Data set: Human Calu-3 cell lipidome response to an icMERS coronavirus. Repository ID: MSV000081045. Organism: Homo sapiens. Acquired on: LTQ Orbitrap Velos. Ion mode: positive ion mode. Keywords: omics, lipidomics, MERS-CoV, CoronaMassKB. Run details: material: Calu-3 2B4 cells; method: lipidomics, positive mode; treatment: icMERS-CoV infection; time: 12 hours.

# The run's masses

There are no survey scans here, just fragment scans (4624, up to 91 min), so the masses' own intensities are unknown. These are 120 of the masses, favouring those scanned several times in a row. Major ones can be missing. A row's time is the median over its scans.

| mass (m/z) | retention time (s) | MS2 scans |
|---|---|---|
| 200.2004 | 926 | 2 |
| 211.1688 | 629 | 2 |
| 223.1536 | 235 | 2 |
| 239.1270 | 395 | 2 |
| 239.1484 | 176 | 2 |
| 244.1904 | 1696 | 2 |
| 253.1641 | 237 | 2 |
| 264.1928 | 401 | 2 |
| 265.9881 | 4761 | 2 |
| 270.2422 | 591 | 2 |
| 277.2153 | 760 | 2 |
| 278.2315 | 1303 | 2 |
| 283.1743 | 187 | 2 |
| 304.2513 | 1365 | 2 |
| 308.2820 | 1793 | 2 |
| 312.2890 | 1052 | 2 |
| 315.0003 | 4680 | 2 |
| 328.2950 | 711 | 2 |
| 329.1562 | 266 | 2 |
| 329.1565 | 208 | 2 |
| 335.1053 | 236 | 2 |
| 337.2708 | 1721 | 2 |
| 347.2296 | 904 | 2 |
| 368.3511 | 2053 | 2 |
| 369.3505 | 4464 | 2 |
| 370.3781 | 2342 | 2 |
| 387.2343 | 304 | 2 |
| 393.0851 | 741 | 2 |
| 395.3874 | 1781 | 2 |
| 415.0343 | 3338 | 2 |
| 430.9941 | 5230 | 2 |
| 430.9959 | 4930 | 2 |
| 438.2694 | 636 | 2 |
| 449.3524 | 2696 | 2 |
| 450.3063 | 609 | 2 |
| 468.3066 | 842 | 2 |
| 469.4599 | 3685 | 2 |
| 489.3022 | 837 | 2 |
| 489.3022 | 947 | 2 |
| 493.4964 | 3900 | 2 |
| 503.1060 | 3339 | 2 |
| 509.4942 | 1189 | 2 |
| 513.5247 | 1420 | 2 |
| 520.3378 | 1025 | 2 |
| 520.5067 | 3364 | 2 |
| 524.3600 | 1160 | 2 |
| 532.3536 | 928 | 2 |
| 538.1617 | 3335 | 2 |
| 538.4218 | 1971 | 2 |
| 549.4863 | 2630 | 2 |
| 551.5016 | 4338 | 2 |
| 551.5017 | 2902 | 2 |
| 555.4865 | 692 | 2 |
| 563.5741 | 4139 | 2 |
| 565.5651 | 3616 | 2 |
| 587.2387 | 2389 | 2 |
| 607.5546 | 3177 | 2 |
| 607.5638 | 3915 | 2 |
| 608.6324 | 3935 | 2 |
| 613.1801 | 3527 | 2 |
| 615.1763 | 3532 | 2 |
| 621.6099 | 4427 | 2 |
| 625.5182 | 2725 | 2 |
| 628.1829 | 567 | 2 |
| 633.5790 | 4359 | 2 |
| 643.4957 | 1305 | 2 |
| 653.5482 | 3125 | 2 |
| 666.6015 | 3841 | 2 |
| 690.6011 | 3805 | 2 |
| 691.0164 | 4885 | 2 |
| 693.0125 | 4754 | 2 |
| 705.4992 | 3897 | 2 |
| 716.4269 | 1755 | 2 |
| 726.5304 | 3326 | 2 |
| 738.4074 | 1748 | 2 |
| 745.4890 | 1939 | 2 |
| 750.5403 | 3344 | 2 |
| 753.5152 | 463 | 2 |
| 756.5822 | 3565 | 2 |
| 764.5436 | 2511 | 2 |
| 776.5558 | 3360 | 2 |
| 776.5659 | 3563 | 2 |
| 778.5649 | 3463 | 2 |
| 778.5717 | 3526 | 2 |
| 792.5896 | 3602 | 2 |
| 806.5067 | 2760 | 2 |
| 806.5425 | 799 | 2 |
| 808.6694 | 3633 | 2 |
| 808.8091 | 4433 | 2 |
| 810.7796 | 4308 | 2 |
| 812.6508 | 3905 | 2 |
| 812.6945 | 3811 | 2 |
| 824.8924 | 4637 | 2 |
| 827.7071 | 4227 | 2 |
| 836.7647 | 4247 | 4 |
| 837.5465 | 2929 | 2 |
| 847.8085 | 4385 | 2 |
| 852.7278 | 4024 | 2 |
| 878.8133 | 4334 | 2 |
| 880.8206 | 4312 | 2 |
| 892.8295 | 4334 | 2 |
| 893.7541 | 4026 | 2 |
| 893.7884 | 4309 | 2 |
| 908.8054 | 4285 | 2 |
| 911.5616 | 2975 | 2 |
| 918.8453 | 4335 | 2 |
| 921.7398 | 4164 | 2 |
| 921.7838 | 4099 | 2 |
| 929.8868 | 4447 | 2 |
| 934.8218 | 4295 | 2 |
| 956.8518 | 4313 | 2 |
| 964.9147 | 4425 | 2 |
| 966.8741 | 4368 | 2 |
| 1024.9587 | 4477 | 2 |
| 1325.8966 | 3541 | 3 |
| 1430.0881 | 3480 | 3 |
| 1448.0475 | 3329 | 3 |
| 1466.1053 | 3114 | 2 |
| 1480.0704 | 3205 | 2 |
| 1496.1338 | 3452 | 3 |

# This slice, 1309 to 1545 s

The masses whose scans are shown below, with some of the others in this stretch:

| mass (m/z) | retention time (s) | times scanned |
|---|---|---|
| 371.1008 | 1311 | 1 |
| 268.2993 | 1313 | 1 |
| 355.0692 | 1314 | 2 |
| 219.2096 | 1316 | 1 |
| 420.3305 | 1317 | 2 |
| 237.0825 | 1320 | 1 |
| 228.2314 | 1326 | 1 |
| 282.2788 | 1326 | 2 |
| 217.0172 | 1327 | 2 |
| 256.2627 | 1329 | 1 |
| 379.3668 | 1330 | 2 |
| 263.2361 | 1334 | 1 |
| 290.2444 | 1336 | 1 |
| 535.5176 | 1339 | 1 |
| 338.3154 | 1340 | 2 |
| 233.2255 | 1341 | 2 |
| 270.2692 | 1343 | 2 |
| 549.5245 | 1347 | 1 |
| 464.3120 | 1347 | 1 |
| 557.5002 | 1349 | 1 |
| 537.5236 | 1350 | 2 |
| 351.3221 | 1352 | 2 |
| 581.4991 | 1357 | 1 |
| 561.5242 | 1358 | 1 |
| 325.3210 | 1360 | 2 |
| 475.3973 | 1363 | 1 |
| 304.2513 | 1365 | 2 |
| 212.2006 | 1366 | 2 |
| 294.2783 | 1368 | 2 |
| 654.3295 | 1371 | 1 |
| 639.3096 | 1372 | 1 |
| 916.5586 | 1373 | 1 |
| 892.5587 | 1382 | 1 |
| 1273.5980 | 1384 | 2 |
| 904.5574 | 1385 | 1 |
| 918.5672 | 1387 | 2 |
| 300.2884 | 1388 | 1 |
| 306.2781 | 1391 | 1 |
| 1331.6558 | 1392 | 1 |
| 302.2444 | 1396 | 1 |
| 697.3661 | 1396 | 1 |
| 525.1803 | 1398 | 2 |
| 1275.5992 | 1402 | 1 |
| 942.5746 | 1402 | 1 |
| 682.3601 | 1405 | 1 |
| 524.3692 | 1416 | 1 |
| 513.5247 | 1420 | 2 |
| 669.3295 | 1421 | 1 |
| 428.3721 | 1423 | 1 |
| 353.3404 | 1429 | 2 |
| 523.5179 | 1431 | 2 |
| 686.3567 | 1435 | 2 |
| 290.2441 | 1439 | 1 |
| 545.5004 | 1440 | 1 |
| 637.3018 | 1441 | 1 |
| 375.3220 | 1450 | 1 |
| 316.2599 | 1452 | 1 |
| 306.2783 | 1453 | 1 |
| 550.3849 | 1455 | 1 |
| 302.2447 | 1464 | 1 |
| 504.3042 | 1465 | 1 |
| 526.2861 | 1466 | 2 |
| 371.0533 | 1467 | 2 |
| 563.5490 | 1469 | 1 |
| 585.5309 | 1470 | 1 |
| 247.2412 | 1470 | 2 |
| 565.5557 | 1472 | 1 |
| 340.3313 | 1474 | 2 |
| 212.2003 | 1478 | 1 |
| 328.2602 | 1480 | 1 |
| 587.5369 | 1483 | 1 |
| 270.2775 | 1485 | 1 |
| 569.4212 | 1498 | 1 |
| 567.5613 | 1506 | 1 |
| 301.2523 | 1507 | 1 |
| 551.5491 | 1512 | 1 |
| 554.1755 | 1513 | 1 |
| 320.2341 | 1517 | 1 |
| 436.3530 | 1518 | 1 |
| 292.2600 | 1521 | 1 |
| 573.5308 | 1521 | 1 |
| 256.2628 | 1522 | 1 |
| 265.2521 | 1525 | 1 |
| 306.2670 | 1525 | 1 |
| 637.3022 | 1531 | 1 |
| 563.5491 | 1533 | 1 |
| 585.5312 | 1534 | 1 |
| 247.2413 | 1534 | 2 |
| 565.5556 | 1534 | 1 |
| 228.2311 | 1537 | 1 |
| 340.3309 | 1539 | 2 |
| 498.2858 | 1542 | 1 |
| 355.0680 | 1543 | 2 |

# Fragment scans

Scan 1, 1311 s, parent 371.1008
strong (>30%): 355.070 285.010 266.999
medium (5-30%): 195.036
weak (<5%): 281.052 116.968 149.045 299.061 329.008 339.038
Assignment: Reads as siloxane background ion.

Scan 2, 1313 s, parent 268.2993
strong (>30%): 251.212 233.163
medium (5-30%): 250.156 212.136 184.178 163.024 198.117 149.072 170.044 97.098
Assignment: Ion formula probably C18H38N+. Much of the strong signal is not assigned to this ion.

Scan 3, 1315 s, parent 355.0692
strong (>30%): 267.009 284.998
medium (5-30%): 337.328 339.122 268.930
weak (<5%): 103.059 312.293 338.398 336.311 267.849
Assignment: Reads as inorganic or metal-containing ion. A better scan would help confirm this.

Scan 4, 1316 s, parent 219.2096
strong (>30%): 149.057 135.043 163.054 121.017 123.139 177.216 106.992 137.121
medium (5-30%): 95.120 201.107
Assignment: Ion formula probably C16H27+. A better scan would help confirm this. Much of the strong signal is not assigned to this ion.

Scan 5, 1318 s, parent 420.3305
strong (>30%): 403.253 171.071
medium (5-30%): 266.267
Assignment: Ion formula probably C22H46NO6+. A better scan would help confirm this. Much of the strong signal is not assigned to this ion.

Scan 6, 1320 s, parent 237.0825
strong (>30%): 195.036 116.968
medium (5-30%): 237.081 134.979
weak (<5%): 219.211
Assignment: Reads as inorganic or metal-containing ion.

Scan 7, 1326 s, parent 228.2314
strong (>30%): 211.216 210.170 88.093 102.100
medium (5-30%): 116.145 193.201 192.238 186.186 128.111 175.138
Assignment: Ion formula probably C14H30NO+. A better scan would help confirm this. Much of the strong signal is not assigned to this ion.

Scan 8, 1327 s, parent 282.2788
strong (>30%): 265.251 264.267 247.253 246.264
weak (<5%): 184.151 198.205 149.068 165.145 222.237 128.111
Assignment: Ion formula probably C18H36NO+.

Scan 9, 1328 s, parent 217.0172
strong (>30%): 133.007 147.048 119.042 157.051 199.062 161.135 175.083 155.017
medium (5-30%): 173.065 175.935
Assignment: Losses from the precursor: H3PO4 to 119.042. By mass alone: 157.051 C8H5N4+.

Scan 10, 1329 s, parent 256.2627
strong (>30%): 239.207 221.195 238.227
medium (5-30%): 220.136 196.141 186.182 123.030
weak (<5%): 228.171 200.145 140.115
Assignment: Ion formula probably C16H34NO+. Much of the strong signal is not assigned to this ion.

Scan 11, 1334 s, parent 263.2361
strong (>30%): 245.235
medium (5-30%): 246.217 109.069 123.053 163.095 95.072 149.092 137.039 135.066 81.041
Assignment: Composition C18H31O+; not identified further. A better scan would help confirm this. Much of the strong signal is not assigned to this ion.

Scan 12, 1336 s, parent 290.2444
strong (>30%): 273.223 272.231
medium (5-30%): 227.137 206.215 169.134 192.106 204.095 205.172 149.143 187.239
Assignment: Ion formula probably C17H33NNaO+. This ion alone may not settle the call.

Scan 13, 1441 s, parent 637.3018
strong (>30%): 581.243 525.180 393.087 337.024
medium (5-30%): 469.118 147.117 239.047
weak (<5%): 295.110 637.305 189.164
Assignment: Ion formula probably C33H51O8P2+.
Peaks: 637.305 = C33H51O8P2+ precursor | 581.243 = C29H43O8P2+ loss of C4H8 | 525.180 = C25H35O8P2+ | 469.118 = C21H27O8P2+ | 393.087 = C15H23O8P2+ | 337.024 = C11H15O8P2+ | 295.110 = C15H20O4P+ | 239.047 = C11H12O4P+ | 147.117 = C11H15+
Structure candidates for C33H50O8P2 [M+H]+, most likely first: 28% CC(C)(C)c1ccc(OP2(=O)OCC3(CO2)COP(=O)(Oc2ccc(C(C)(C)C)cc2C(C)(C)C)OC3)c(C(C)(C)C)c1 | 72% something else

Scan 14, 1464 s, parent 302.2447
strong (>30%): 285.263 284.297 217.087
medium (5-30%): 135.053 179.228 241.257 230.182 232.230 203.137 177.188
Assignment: Composition C18H33NNaO+; not identified further. This ion alone may not settle the call. Much of the strong signal is not assigned to this ion.

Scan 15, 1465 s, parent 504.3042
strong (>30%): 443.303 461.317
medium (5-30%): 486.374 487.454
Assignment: Composition C23H48NNaO7P+; not identified further. A better scan would help confirm this.

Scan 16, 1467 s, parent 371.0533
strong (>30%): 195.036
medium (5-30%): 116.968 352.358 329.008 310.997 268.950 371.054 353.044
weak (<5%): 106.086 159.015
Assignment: Reads as metal adduct ion.

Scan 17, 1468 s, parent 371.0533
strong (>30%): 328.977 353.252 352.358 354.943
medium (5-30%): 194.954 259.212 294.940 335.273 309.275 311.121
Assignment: Reads as metal adduct ion. A better scan would help confirm this.

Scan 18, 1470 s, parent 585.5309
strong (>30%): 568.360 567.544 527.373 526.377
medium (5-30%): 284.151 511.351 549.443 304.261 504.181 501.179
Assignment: Composition C36H70N2NaO2+; not identified further. This ion alone may not settle the call. Much of the strong signal is not assigned to this ion.

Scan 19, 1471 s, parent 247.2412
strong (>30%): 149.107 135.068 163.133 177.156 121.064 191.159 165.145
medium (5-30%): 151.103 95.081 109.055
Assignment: Composition C18H31+; not identified further. A better scan would help confirm this. Much of the strong signal is not assigned to this ion.

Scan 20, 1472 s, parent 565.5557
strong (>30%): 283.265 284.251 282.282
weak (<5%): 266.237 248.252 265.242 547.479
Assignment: Ion formula probably C36H71N2O2+. The selected precursor is its M+2 isotope peak.

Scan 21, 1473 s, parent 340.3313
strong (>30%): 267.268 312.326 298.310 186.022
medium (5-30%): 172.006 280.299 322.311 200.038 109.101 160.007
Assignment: By mass alone: 109.101 C8H13+. Ranked ion formulas (unconfirmed): C20H42N3O+, score 0.30.

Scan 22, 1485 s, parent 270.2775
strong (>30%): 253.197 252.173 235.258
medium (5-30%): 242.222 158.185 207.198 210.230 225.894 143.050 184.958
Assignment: Ion formula probably C17H36NO+. A better scan would help confirm this.

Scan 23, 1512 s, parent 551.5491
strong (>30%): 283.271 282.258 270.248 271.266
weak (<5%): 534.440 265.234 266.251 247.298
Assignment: Composition C35H71N2O2+; not identified further. A better scan would help confirm this. Much of the strong signal is not assigned to this ion.

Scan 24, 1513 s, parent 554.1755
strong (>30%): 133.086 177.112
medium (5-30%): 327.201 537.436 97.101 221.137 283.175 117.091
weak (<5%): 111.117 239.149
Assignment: By mass alone: 133.086 C6H13O3+, 117.091 C6H13O2+, 97.101 C7H13+.

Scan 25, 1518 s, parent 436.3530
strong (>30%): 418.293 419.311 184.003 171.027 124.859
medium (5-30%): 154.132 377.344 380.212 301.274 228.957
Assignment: Composition C23H51NO4P+; not identified further. A better scan would help confirm this.

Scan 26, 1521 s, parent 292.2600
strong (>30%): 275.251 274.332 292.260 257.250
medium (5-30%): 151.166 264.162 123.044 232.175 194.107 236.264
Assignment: Ion formula probably C17H35NNaO+. This ion alone may not settle the call. Much of the strong signal is not assigned to this ion.

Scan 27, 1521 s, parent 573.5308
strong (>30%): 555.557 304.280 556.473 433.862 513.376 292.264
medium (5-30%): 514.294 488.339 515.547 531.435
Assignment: Ion formula probably C35H70N2NaO2+. This ion alone may not settle the call. Much of the strong signal is not assigned to this ion.

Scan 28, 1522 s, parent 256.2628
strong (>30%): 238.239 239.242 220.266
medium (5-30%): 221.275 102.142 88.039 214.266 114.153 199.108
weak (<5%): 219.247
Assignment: Ion formula probably C16H34NO+. Much of the strong signal is not assigned to this ion.

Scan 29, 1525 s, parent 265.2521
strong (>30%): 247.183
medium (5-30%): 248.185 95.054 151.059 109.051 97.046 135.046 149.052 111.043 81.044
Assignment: Ion formula probably C18H33O+. A better scan would help confirm this. Much of the strong signal is not assigned to this ion.

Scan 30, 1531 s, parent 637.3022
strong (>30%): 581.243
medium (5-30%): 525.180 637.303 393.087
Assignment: Losses from the precursor: C4H8 to 581.243. Ranked ion formulas (unconfirmed): C33H49O10S+, score 0.55. The first would be C33H48O10S as [M+H]+. Under C33H49O10S+: peaks explained: 581.243 C29H41O10S+, 525.180 C25H33O10S+, 393.087 C15H21O10S+.

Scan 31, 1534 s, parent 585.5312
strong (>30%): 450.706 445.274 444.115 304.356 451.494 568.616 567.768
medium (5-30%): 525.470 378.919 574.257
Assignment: Composition C36H70N2NaO2+; not identified further. This ion alone may not settle the call. Much of the strong signal is not assigned to this ion.

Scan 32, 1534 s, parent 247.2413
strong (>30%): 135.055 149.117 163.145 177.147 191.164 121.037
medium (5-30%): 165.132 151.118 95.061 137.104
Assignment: Composition C18H31+; not identified further. A better scan would help confirm this. Much of the strong signal is not assigned to this ion.

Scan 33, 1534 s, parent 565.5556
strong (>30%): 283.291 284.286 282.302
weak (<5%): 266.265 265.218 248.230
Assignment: Ion formula probably C36H71N2O2+. The selected precursor is its M+2 isotope peak.

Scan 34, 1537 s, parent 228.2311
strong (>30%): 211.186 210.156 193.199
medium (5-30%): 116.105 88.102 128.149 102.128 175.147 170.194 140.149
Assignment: Ion formula probably C14H30NO+. A better scan would help confirm this. Much of the strong signal is not assigned to this ion.

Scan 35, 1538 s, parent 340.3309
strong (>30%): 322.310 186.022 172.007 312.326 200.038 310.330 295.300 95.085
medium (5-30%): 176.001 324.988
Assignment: By mass alone: 95.085 C7H11+.

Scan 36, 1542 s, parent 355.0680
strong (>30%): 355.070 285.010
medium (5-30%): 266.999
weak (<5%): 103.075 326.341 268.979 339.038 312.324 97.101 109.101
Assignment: Reads as siloxane background ion.

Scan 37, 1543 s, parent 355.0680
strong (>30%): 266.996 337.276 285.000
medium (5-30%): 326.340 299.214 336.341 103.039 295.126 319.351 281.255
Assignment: Reads as siloxane background ion. A better scan would help confirm this.

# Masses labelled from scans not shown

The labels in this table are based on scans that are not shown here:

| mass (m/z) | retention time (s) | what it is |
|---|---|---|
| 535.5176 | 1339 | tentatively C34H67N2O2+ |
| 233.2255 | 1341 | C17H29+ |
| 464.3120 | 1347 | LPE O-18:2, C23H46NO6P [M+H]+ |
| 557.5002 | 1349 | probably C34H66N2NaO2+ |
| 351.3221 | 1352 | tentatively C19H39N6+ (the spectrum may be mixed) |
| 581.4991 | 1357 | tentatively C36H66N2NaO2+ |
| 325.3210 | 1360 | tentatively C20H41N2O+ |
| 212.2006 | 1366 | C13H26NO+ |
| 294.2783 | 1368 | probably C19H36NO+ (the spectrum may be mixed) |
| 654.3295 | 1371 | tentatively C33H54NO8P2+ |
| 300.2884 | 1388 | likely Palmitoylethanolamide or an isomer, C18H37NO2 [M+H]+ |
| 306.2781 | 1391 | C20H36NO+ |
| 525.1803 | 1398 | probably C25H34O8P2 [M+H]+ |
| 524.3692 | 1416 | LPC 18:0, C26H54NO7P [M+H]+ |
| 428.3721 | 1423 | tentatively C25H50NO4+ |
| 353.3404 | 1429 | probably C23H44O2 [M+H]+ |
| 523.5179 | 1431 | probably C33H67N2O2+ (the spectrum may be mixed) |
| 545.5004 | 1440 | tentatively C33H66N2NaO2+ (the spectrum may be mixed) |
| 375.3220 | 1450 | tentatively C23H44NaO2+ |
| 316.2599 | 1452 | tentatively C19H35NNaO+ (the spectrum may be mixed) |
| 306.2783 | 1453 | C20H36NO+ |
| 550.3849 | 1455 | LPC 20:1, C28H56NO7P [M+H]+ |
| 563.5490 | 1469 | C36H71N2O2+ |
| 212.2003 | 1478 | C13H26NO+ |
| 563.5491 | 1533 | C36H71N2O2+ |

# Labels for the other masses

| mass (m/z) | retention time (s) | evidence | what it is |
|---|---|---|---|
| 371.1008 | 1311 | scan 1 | probably a siloxane background ion |
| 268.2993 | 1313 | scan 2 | tentatively C18H38N+ (the spectrum may be mixed) |
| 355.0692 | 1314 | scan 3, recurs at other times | probably an inorganic or metal-containing ion (perhaps background, or a peak's tail) |
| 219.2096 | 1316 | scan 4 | tentatively C16H27+ (the spectrum may be mixed) |
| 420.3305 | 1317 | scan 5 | tentatively C22H46NO6+ (the spectrum may be mixed) |
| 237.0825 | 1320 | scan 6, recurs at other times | probably an inorganic or metal-containing ion (perhaps background, or a peak's tail) |
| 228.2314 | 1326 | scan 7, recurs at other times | tentatively C14H30NO+ (the spectrum may be mixed) (perhaps background, or a peak's tail) |
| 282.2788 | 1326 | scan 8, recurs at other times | tentatively C18H36NO+ (perhaps background, or a peak's tail) |
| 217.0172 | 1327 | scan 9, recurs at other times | unknown (perhaps background, or a peak's tail) |
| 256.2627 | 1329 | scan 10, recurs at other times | tentatively C16H34NO+ (the spectrum may be mixed) (perhaps background, or a peak's tail) |
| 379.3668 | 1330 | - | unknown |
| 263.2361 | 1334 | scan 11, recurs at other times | probably C18H31O+ (the spectrum may be mixed) (perhaps background, or a peak's tail) |
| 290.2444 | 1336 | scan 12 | tentatively C17H33NNaO+ |
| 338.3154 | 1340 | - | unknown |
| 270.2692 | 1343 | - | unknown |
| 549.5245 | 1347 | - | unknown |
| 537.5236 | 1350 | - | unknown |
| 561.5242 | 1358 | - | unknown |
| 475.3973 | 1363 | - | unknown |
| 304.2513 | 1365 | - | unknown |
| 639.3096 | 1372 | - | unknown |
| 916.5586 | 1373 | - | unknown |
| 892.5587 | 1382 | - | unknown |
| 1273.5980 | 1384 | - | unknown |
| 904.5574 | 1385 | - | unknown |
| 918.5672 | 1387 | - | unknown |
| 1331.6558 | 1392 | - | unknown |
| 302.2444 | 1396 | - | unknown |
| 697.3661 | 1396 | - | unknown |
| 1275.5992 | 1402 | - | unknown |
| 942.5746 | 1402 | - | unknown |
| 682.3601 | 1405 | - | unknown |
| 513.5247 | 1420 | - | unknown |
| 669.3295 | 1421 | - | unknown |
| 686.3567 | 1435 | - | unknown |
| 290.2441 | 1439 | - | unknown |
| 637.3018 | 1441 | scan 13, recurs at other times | tentatively C33H51O8P2+ (perhaps background, or a peak's tail) |
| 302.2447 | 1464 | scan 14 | probably C18H33NNaO+ (the spectrum may be mixed) |
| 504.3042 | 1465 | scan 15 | probably C23H48NNaO7P+ |
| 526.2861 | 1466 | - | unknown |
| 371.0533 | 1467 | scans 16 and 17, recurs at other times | probably a metal adduct ion (perhaps background, or a peak's tail) |
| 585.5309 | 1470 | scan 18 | probably C36H70N2NaO2+ (the spectrum may be mixed) |
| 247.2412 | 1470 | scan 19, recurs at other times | probably C18H31+ (the spectrum may be mixed) (perhaps background, or a peak's tail) |
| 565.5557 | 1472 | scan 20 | perhaps an isotope peak of C36H71N2O2+ |
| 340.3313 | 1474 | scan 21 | unknown |
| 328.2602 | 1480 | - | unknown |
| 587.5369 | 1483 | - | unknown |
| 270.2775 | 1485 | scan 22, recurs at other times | tentatively C17H36NO+ (perhaps background, or a peak's tail) |
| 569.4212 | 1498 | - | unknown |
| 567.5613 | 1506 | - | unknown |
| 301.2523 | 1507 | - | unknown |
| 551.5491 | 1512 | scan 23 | probably C35H71N2O2+ (the spectrum may be mixed) |
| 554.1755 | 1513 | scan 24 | unknown |
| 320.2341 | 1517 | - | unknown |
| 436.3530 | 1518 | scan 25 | probably C23H51NO4P+ |
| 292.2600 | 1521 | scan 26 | tentatively C17H35NNaO+ (the spectrum may be mixed) |
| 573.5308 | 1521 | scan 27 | tentatively C35H70N2NaO2+ (the spectrum may be mixed) |
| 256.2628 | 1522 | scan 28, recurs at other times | tentatively C16H34NO+ (the spectrum may be mixed) (perhaps background, or a peak's tail) |
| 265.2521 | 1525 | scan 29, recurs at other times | tentatively C18H33O+ (the spectrum may be mixed) (perhaps background, or a peak's tail) |
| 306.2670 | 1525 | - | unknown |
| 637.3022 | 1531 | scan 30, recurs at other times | unknown (perhaps background, or a peak's tail) |
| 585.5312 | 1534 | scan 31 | probably C36H70N2NaO2+ (the spectrum may be mixed) |
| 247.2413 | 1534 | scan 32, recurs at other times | probably C18H31+ (the spectrum may be mixed) (perhaps background, or a peak's tail) |
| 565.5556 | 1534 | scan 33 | perhaps an isotope peak of C36H71N2O2+ |
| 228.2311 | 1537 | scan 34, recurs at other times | tentatively C14H30NO+ (the spectrum may be mixed) (perhaps background, or a peak's tail) |
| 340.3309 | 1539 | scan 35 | unknown |
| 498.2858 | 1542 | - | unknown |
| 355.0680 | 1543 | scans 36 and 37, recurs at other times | probably a siloxane background ion (perhaps background, or a peak's tail) |